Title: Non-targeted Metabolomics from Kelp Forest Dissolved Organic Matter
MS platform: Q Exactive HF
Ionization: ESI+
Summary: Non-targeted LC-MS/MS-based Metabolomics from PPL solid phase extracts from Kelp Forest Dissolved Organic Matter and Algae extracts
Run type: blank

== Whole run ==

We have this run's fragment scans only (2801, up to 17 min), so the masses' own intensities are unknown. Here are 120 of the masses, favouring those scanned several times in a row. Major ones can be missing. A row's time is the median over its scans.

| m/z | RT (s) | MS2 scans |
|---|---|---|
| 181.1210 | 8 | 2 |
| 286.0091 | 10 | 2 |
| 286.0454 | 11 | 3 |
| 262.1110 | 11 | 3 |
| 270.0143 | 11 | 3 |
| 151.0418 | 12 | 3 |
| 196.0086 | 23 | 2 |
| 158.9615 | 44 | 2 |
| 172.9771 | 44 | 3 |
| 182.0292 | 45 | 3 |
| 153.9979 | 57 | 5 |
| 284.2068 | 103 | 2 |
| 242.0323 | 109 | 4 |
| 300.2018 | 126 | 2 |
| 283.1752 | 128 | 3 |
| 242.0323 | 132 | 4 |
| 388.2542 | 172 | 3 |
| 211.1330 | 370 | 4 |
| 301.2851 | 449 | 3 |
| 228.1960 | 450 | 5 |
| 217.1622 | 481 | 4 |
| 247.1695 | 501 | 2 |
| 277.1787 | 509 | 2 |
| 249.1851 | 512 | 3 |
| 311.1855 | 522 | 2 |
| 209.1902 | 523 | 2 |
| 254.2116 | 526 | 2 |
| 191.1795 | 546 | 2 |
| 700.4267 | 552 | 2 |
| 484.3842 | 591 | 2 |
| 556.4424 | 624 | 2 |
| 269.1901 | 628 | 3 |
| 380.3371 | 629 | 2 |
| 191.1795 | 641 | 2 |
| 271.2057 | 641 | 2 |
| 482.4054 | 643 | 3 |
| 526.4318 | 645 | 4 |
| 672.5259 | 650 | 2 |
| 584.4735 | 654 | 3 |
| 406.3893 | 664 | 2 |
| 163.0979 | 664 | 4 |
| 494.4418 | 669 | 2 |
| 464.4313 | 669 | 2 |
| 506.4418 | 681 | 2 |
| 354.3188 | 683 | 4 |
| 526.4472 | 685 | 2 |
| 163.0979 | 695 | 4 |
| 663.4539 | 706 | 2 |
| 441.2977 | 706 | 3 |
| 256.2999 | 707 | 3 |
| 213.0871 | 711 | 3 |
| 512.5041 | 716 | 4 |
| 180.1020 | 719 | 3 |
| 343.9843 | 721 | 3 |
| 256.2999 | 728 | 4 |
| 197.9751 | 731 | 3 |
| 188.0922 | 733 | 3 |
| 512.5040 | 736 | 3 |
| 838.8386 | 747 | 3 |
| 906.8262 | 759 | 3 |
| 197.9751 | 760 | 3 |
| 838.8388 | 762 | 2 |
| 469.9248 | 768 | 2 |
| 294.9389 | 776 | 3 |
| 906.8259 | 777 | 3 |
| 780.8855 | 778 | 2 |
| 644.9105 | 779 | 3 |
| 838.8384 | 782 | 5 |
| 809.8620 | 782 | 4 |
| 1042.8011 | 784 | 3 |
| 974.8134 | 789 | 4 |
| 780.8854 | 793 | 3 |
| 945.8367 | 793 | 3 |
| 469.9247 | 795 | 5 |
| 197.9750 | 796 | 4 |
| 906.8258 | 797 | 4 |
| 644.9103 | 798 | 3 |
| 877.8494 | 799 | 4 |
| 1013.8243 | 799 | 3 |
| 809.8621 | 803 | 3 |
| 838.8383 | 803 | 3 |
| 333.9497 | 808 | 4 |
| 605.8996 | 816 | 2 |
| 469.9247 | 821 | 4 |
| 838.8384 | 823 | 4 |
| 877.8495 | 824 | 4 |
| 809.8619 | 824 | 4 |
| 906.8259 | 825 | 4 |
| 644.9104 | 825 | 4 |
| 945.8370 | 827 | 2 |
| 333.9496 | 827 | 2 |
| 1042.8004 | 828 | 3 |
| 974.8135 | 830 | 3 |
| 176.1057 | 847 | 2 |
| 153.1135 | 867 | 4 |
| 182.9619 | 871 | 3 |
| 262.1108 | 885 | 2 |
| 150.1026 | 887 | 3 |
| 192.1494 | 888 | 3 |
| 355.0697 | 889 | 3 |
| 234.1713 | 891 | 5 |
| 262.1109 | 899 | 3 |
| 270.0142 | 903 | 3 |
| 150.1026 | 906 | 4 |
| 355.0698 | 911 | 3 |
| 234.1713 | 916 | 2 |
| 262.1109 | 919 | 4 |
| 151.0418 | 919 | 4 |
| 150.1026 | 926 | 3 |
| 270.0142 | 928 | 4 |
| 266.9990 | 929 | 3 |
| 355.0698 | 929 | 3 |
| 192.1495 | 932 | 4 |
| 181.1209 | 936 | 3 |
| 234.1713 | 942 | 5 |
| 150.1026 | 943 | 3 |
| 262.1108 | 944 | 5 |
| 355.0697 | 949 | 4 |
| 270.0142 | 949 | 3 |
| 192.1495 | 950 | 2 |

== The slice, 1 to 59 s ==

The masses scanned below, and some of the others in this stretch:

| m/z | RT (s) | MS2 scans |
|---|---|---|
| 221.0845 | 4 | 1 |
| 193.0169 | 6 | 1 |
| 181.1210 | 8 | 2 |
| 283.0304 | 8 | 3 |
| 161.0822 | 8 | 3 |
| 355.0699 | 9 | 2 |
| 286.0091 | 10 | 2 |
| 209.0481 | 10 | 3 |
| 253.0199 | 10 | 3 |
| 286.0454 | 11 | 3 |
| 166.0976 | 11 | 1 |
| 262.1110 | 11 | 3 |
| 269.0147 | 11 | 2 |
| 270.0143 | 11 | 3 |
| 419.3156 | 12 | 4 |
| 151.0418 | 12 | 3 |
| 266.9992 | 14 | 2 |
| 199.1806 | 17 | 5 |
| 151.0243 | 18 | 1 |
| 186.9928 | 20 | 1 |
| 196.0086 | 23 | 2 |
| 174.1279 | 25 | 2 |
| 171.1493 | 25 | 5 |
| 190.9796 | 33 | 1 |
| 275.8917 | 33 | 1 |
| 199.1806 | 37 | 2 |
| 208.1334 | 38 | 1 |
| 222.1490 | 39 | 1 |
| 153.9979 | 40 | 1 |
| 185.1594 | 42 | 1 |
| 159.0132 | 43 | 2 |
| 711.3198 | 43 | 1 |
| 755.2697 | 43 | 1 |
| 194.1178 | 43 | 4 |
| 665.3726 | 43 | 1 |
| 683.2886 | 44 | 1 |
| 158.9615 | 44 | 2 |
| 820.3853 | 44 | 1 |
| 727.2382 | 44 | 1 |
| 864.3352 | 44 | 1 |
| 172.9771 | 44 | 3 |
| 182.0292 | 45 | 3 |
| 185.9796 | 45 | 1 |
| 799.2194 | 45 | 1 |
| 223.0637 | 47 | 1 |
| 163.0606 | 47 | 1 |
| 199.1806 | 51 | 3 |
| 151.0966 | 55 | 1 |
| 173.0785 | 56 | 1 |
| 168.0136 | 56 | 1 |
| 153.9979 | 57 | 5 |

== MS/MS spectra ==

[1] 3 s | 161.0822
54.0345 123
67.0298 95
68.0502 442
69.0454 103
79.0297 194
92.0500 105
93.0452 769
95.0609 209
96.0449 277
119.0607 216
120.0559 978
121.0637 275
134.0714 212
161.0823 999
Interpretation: The ion is C8H9N4+. Estimated probability 1.00.
Peak formulas, by exact mass:
- 54.0345 C3H4N+
- 67.0298 C3H3N2+
- 68.0502 C4H6N+
- 69.0454 C3H5N2+
- 79.0297 C4H3N2+
- 92.0500 C6H6N+
- 93.0452 C5H5N2+
- 95.0609 C5H7N2+
- 119.0607 C7H7N2+
- 120.0559 C6H6N3+
- 121.0637 C6H7N3+•
- 134.0714 C7H8N3+
- 161.0823 C8H9N4+ precursor

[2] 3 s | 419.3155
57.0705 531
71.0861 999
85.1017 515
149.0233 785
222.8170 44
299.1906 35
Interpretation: Ion C26H43O4+, likely [M+H]+ of C26H42O4; structure open. Estimated probability 0.98. Class: Benzene and substituted derivatives.
Peak formulas, by exact mass:
- 57.0705 C4H9+
- 71.0861 C5H11+
- 85.1017 C6H13+
- 149.0233 C8H5O3+

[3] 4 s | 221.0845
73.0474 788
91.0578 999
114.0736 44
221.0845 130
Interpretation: Reads as metal adduct ion. Estimated probability 0.97.

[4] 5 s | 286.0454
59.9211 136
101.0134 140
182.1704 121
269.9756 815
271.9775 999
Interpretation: Reads as inorganic or metal-containing ion. Estimated probability 0.65.

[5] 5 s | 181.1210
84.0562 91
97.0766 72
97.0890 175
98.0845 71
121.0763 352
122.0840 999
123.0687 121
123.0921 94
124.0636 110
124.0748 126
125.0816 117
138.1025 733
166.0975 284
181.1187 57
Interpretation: Fragments with one fitting formula: 166.0975 C8H12N3O+, 138.1025 C7H12N3+, 123.0921 C7H11N2+, 121.0763 C7H9N2+, 84.0562 C3H6N3+.

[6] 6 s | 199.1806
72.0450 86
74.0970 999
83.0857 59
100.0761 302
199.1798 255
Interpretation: Ion C11H23N2O+, likely [M+H]+ of C11H22N2O; structure open. Estimated probability 0.96. Class: Organic carbonic acids and derivatives.
Peak formulas, by exact mass:
- 72.0450 C3H6NO+
- 74.0970 C4H12N+
- 83.0857 C6H11+
- 100.0761 C5H10NO+
- 199.1798 C11H23N2O+ precursor
Structure candidates for C11H22N2O [M+H]+, most likely first:
- 0.20 3-cyclohexyl-1,1-diethylurea, CCN(CC)C(=O)NC1CCCCC1
- 0.80 other

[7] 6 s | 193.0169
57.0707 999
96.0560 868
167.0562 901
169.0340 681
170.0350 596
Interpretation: Reads as siloxane background ion. This scan alone may not settle the call. Estimated probability 0.93.

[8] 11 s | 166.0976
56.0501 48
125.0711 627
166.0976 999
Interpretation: The ion is C8H12N3O+. This scan alone may not settle the call. Estimated probability 0.97.
Peak formulas, by exact mass:
- 56.0501 C3H6N+
- 125.0711 C6H9N2O+
- 166.0976 C8H12N3O+ precursor

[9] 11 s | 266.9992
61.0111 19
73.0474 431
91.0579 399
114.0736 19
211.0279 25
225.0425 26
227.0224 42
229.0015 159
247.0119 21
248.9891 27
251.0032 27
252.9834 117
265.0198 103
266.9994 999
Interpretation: Reads as metal adduct ion. Estimated probability 0.59.

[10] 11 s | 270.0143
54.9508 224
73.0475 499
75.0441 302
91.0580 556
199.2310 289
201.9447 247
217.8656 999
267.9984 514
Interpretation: Reads as siloxane background ion. This scan alone may not settle the call. Estimated probability 0.93.

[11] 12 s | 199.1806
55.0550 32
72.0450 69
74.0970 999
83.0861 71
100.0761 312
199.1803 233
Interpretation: Ion C11H23N2O+, likely [M+H]+ of C11H22N2O; structure open. Estimated probability 0.96. Class: Organic carbonic acids and derivatives.
Peak formulas, by exact mass:
- 72.0450 C3H6NO+
- 74.0970 C4H12N+
- 83.0861 C6H11+
- 100.0761 C5H10NO+
- 199.1803 C11H23N2O+ precursor
Structure candidates for C11H22N2O [M+H]+, most likely first:
- 0.20 3-cyclohexyl-1,1-diethylurea, CCN(CC)C(=O)NC1CCCCC1
- 0.80 other

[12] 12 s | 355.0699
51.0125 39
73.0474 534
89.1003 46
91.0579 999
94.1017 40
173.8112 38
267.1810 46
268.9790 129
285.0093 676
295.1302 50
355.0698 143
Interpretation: Reads as siloxane background ion. Estimated probability 0.95.

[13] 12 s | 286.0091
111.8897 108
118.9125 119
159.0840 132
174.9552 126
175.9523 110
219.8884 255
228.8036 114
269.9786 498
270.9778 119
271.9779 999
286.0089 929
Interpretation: Reads as inorganic or metal-containing ion. This scan alone may not settle the call. Estimated probability 0.78.

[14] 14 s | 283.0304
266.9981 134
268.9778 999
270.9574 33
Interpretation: Reads as inorganic or metal-containing ion. Estimated probability 0.80.

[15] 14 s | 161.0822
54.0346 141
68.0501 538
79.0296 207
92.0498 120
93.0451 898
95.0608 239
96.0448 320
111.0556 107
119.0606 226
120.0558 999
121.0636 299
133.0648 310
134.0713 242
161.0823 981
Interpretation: The ion is C8H9N4+. Estimated probability 1.00.
Peak formulas, by exact mass:
- 54.0346 C3H4N+
- 68.0501 C4H6N+
- 79.0296 C4H3N2+
- 92.0498 C6H6N+
- 93.0451 C5H5N2+
- 95.0608 C5H7N2+
- 119.0606 C7H7N2+
- 120.0558 C6H6N3+
- 121.0636 C6H7N3+•
- 134.0713 C7H8N3+
- 161.0823 C8H9N4+ precursor

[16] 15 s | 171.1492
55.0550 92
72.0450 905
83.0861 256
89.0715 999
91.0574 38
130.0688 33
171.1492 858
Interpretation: Ion C9H19N2O+, likely [M+H]+ of C9H18N2O; structure open. Estimated probability 0.90.
Peak formulas, by exact mass:
- 55.0550 C4H7+
- 72.0450 C3H6NO+
- 83.0861 C6H11+
- 89.0715 C3H9N2O+
- 171.1492 C9H19N2O+ precursor
Structure candidates for C9H18N2O [M+H]+, most likely first:
- 0.14 3-Cyclohexyl-1,1-dimethylurea, CN(C)C(=O)NC1CCCCC1
- 0.86 other

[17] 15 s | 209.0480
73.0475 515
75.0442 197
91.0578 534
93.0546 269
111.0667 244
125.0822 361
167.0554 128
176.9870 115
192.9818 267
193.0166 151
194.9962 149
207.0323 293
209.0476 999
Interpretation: Reads as metal adduct ion. Estimated probability 0.97.

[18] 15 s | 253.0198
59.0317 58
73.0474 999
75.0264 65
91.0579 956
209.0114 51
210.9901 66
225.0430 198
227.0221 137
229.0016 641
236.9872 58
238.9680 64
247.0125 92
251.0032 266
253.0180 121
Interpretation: Reads as iron adduct ion (FeC7H17O4S+). Estimated probability 0.92.

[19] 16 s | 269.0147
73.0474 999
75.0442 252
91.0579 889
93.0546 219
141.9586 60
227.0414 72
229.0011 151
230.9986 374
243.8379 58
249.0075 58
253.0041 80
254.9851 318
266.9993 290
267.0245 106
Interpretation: Not annotated.

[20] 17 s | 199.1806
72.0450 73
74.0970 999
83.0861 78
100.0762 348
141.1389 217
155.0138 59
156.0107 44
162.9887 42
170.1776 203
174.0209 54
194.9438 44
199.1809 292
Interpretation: Ion C11H23N2O+, likely [M+H]+ of C11H22N2O; structure open. Estimated probability 0.81.
Peak formulas, by exact mass:
- 72.0450 C3H6NO+
- 74.0970 C4H12N+
- 83.0861 C6H11+
- 100.0762 C5H10NO+
- 141.1389 C8H17N2+
- 199.1809 C11H23N2O+ precursor
Structure candidates for C11H22N2O [M+H]+, most likely first:
- 0.36 3-cyclohexyl-1,1-diethylurea, CCN(CC)C(=O)NC1CCCCC1
- 0.64 other

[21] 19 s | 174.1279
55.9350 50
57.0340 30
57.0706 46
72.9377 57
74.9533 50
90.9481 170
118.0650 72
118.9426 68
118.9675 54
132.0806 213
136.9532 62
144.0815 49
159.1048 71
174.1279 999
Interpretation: Ion C12H16N+, likely [M+H]+ of C12H15N; structure open.

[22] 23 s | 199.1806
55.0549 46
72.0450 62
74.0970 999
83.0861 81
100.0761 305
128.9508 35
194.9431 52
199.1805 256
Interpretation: Ion C11H23N2O+, likely [M+H]+ of C11H22N2O; structure open. Estimated probability 0.95. Class: Organic carbonic acids and derivatives.
Peak formulas, by exact mass:
- 55.0549 C4H7+
- 72.0450 C3H6NO+
- 74.0970 C4H12N+
- 83.0861 C6H11+
- 100.0761 C5H10NO+
- 199.1805 C11H23N2O+ precursor
Structure candidates for C11H22N2O [M+H]+, most likely first:
- 0.20 3-cyclohexyl-1,1-diethylurea, CCN(CC)C(=O)NC1CCCCC1
- 0.80 other

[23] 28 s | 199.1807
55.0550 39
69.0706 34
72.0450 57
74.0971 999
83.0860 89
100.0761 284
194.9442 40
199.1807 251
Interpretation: Ion C11H23N2O+, likely [M+H]+ of C11H22N2O; structure open. Estimated probability 0.96. Class: Organic carbonic acids and derivatives.
Peak formulas, by exact mass:
- 72.0450 C3H6NO+
- 74.0971 C4H12N+
- 83.0860 C6H11+
- 100.0761 C5H10NO+
- 199.1807 C11H23N2O+ precursor
Structure candidates for C11H22N2O [M+H]+, most likely first:
- 0.20 3-cyclohexyl-1,1-diethylurea, CCN(CC)C(=O)NC1CCCCC1
- 0.80 other

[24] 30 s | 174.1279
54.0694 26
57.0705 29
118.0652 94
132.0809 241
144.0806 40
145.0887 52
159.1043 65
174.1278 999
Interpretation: [M+H]+, C12H15N, CC1(C)C=C(C)c2ccccc2N1, 2,2,4-Trimethyl-1,2-dihydroquinoline [level 2]. Belongs to Organoheterocyclic compounds / Quinolines and derivatives.
Peak formulas, by exact mass:
- 118.0652 C8H8N+
- 132.0809 C9H10N+
- 144.0806 C10H10N+
- 145.0887 C10H11N+•
- 159.1043 C11H13N+•
- 174.1278 C12H16N+ precursor

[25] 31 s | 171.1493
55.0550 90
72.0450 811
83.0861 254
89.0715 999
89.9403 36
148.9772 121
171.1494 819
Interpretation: Ion C9H19N2O+, likely [M+H]+ of C9H18N2O; structure open. Estimated probability 0.90.
Peak formulas, by exact mass:
- 55.0550 C4H7+
- 72.0450 C3H6NO+
- 83.0861 C6H11+
- 89.0715 C3H9N2O+
- 171.1494 C9H19N2O+ precursor
Structure candidates for C9H18N2O [M+H]+, most likely first:
- 0.14 3-Cyclohexyl-1,1-dimethylurea, CN(C)C(=O)NC1CCCCC1
- 0.86 other

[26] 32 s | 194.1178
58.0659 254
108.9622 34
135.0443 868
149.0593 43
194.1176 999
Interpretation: Ion C11H16NO2+, likely [M+H]+ of C11H15NO2; structure open. Estimated probability 0.91.
Peak formulas, by exact mass:
- 58.0659 C3H8N+
- 135.0443 C8H7O2+
- 149.0593 C9H9O2+
- 194.1176 C11H16NO2+ precursor
Structure candidates for C11H15NO2 [M+H]+, most likely first:
- 0.14 1,3-Benzodioxolylbutanamine, CCC(N)Cc1ccc2c(c1)OCO2
- 0.04 3-[[ethyl(methyl)amino]methyl]benzoic acid, CCN(C)Cc1cccc(C(=O)O)c1
- 0.82 other

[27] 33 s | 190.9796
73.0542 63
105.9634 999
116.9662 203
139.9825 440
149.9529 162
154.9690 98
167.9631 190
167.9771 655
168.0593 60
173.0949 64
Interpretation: Reads as inorganic or metal-containing ion. Estimated probability 0.80.

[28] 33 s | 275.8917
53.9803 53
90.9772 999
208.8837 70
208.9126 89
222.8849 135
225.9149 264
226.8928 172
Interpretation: Reads as inorganic or metal-containing ion. Estimated probability 0.80.

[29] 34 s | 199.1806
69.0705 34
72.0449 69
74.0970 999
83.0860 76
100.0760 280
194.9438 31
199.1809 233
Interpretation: Ion C11H23N2O+, likely [M+H]+ of C11H22N2O; structure open. Estimated probability 0.96. Class: Organic carbonic acids and derivatives.
Peak formulas, by exact mass:
- 72.0449 C3H6NO+
- 74.0970 C4H12N+
- 83.0860 C6H11+
- 100.0760 C5H10NO+
- 199.1809 C11H23N2O+ precursor
Structure candidates for C11H22N2O [M+H]+, most likely first:
- 0.20 3-cyclohexyl-1,1-diethylurea, CCN(CC)C(=O)NC1CCCCC1
- 0.80 other

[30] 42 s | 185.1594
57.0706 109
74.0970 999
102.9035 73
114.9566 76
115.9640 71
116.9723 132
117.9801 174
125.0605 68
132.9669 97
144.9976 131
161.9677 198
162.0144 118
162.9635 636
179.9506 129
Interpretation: Unknown.

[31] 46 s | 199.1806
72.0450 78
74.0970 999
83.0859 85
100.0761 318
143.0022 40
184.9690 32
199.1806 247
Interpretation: Ion C11H23N2O+, likely [M+H]+ of C11H22N2O; structure open. Estimated probability 0.96. Class: Organic carbonic acids and derivatives.
Peak formulas, by exact mass:
- 72.0450 C3H6NO+
- 74.0970 C4H12N+
- 83.0859 C6H11+
- 100.0761 C5H10NO+
- 199.1806 C11H23N2O+ precursor
Structure candidates for C11H22N2O [M+H]+, most likely first:
- 0.20 3-cyclohexyl-1,1-diethylurea, CCN(CC)C(=O)NC1CCCCC1
- 0.80 other

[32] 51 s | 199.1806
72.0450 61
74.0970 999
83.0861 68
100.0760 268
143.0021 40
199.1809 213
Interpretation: Ion C11H23N2O+, likely [M+H]+ of C11H22N2O; structure open. Estimated probability 0.96. Class: Organic carbonic acids and derivatives.
Peak formulas, by exact mass:
- 72.0450 C3H6NO+
- 74.0970 C4H12N+
- 83.0861 C6H11+
- 100.0760 C5H10NO+
- 199.1809 C11H23N2O+ precursor
Structure candidates for C11H22N2O [M+H]+, most likely first:
- 0.20 3-cyclohexyl-1,1-diethylurea, CCN(CC)C(=O)NC1CCCCC1
- 0.80 other

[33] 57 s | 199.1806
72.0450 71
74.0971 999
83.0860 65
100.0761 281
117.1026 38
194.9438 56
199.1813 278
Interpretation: Ion C11H23N2O+, likely [M+H]+ of C11H22N2O; structure open. Estimated probability 0.95. Class: Organic carbonic acids and derivatives.
Peak formulas, by exact mass:
- 72.0450 C3H6NO+
- 74.0971 C4H12N+
- 83.0860 C6H11+
- 100.0761 C5H10NO+
- 199.1813 C11H23N2O+ precursor
Structure candidates for C11H22N2O [M+H]+, most likely first:
- 0.20 3-cyclohexyl-1,1-diethylurea, CCN(CC)C(=O)NC1CCCCC1
- 0.80 other

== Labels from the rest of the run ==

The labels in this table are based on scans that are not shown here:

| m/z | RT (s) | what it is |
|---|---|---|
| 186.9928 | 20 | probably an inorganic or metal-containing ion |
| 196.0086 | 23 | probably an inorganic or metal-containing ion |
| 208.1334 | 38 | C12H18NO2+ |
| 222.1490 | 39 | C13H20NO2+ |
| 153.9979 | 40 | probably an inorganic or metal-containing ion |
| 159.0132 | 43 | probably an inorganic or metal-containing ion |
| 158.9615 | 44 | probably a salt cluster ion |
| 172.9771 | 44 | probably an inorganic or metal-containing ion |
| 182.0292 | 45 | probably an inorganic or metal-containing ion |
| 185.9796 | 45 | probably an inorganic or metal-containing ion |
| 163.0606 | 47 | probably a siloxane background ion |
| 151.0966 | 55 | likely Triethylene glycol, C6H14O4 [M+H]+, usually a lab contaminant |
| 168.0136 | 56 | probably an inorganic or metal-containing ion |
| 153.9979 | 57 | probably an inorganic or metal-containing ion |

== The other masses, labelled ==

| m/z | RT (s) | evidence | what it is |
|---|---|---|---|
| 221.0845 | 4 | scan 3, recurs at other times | probably a metal adduct ion (perhaps background, or a peak's tail) |
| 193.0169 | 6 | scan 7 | probably a siloxane background ion |
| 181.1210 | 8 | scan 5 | unknown |
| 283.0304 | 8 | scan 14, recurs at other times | probably an inorganic or metal-containing ion (perhaps background, or a peak's tail) |
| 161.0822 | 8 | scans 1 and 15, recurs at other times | C8H9N4+ (perhaps background, or a peak's tail) |
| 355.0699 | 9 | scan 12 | probably a siloxane background ion |
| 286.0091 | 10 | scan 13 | probably an inorganic or metal-containing ion |
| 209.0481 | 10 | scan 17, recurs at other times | probably a metal adduct ion (perhaps background, or a peak's tail) |
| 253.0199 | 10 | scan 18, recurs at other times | probably an iron adduct ion (perhaps background, or a peak's tail) |
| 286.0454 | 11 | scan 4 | probably an inorganic or metal-containing ion |
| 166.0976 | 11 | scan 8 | probably C8H12N3O+ |
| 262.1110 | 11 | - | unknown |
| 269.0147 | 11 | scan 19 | unknown |
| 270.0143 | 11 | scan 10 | probably a siloxane background ion |
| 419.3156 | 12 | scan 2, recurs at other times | probably C26H42O4 [M+H]+ (perhaps background, or a peak's tail) |
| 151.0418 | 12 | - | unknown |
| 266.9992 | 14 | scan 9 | probably a metal adduct ion |
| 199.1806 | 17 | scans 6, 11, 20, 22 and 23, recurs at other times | probably C11H22N2O [M+H]+ (perhaps background, or a peak's tail) |
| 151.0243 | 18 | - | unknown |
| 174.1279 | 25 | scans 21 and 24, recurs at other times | putatively 2,2,4-Trimethyl-1,2-dihydroquinoline, C12H15N [M+H]+, usually a lab contaminant (perhaps background, or a peak's tail) |
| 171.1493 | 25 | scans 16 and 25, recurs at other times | probably C9H18N2O [M+H]+ (perhaps background, or a peak's tail) |
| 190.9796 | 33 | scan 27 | probably an inorganic or metal-containing ion |
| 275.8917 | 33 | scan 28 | probably an inorganic or metal-containing ion |
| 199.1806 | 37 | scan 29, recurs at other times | probably C11H22N2O [M+H]+ (perhaps background, or a peak's tail) |
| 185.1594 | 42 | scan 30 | unknown |
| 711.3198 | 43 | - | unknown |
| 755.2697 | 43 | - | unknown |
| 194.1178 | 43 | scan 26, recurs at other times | probably C11H15NO2 [M+H]+ (perhaps background, or a peak's tail) |
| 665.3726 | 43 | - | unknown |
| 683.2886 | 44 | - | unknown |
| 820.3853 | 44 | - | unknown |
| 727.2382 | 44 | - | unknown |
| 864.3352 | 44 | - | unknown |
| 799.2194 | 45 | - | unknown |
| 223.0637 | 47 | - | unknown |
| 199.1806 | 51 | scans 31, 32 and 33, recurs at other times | probably C11H22N2O [M+H]+ (perhaps background, or a peak's tail) |
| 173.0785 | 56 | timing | probably [M+Na]+ of the molecule that gives 151.0966 (likely Triethylene glycol), usually a lab contaminant |

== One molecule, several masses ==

- At 55 s, 2 masses probably come from one molecule, likely Triethylene glycol (C6H14O4), usually a lab contaminant: 151.0966 [M+H]+ and 173.0785 [M+Na]+.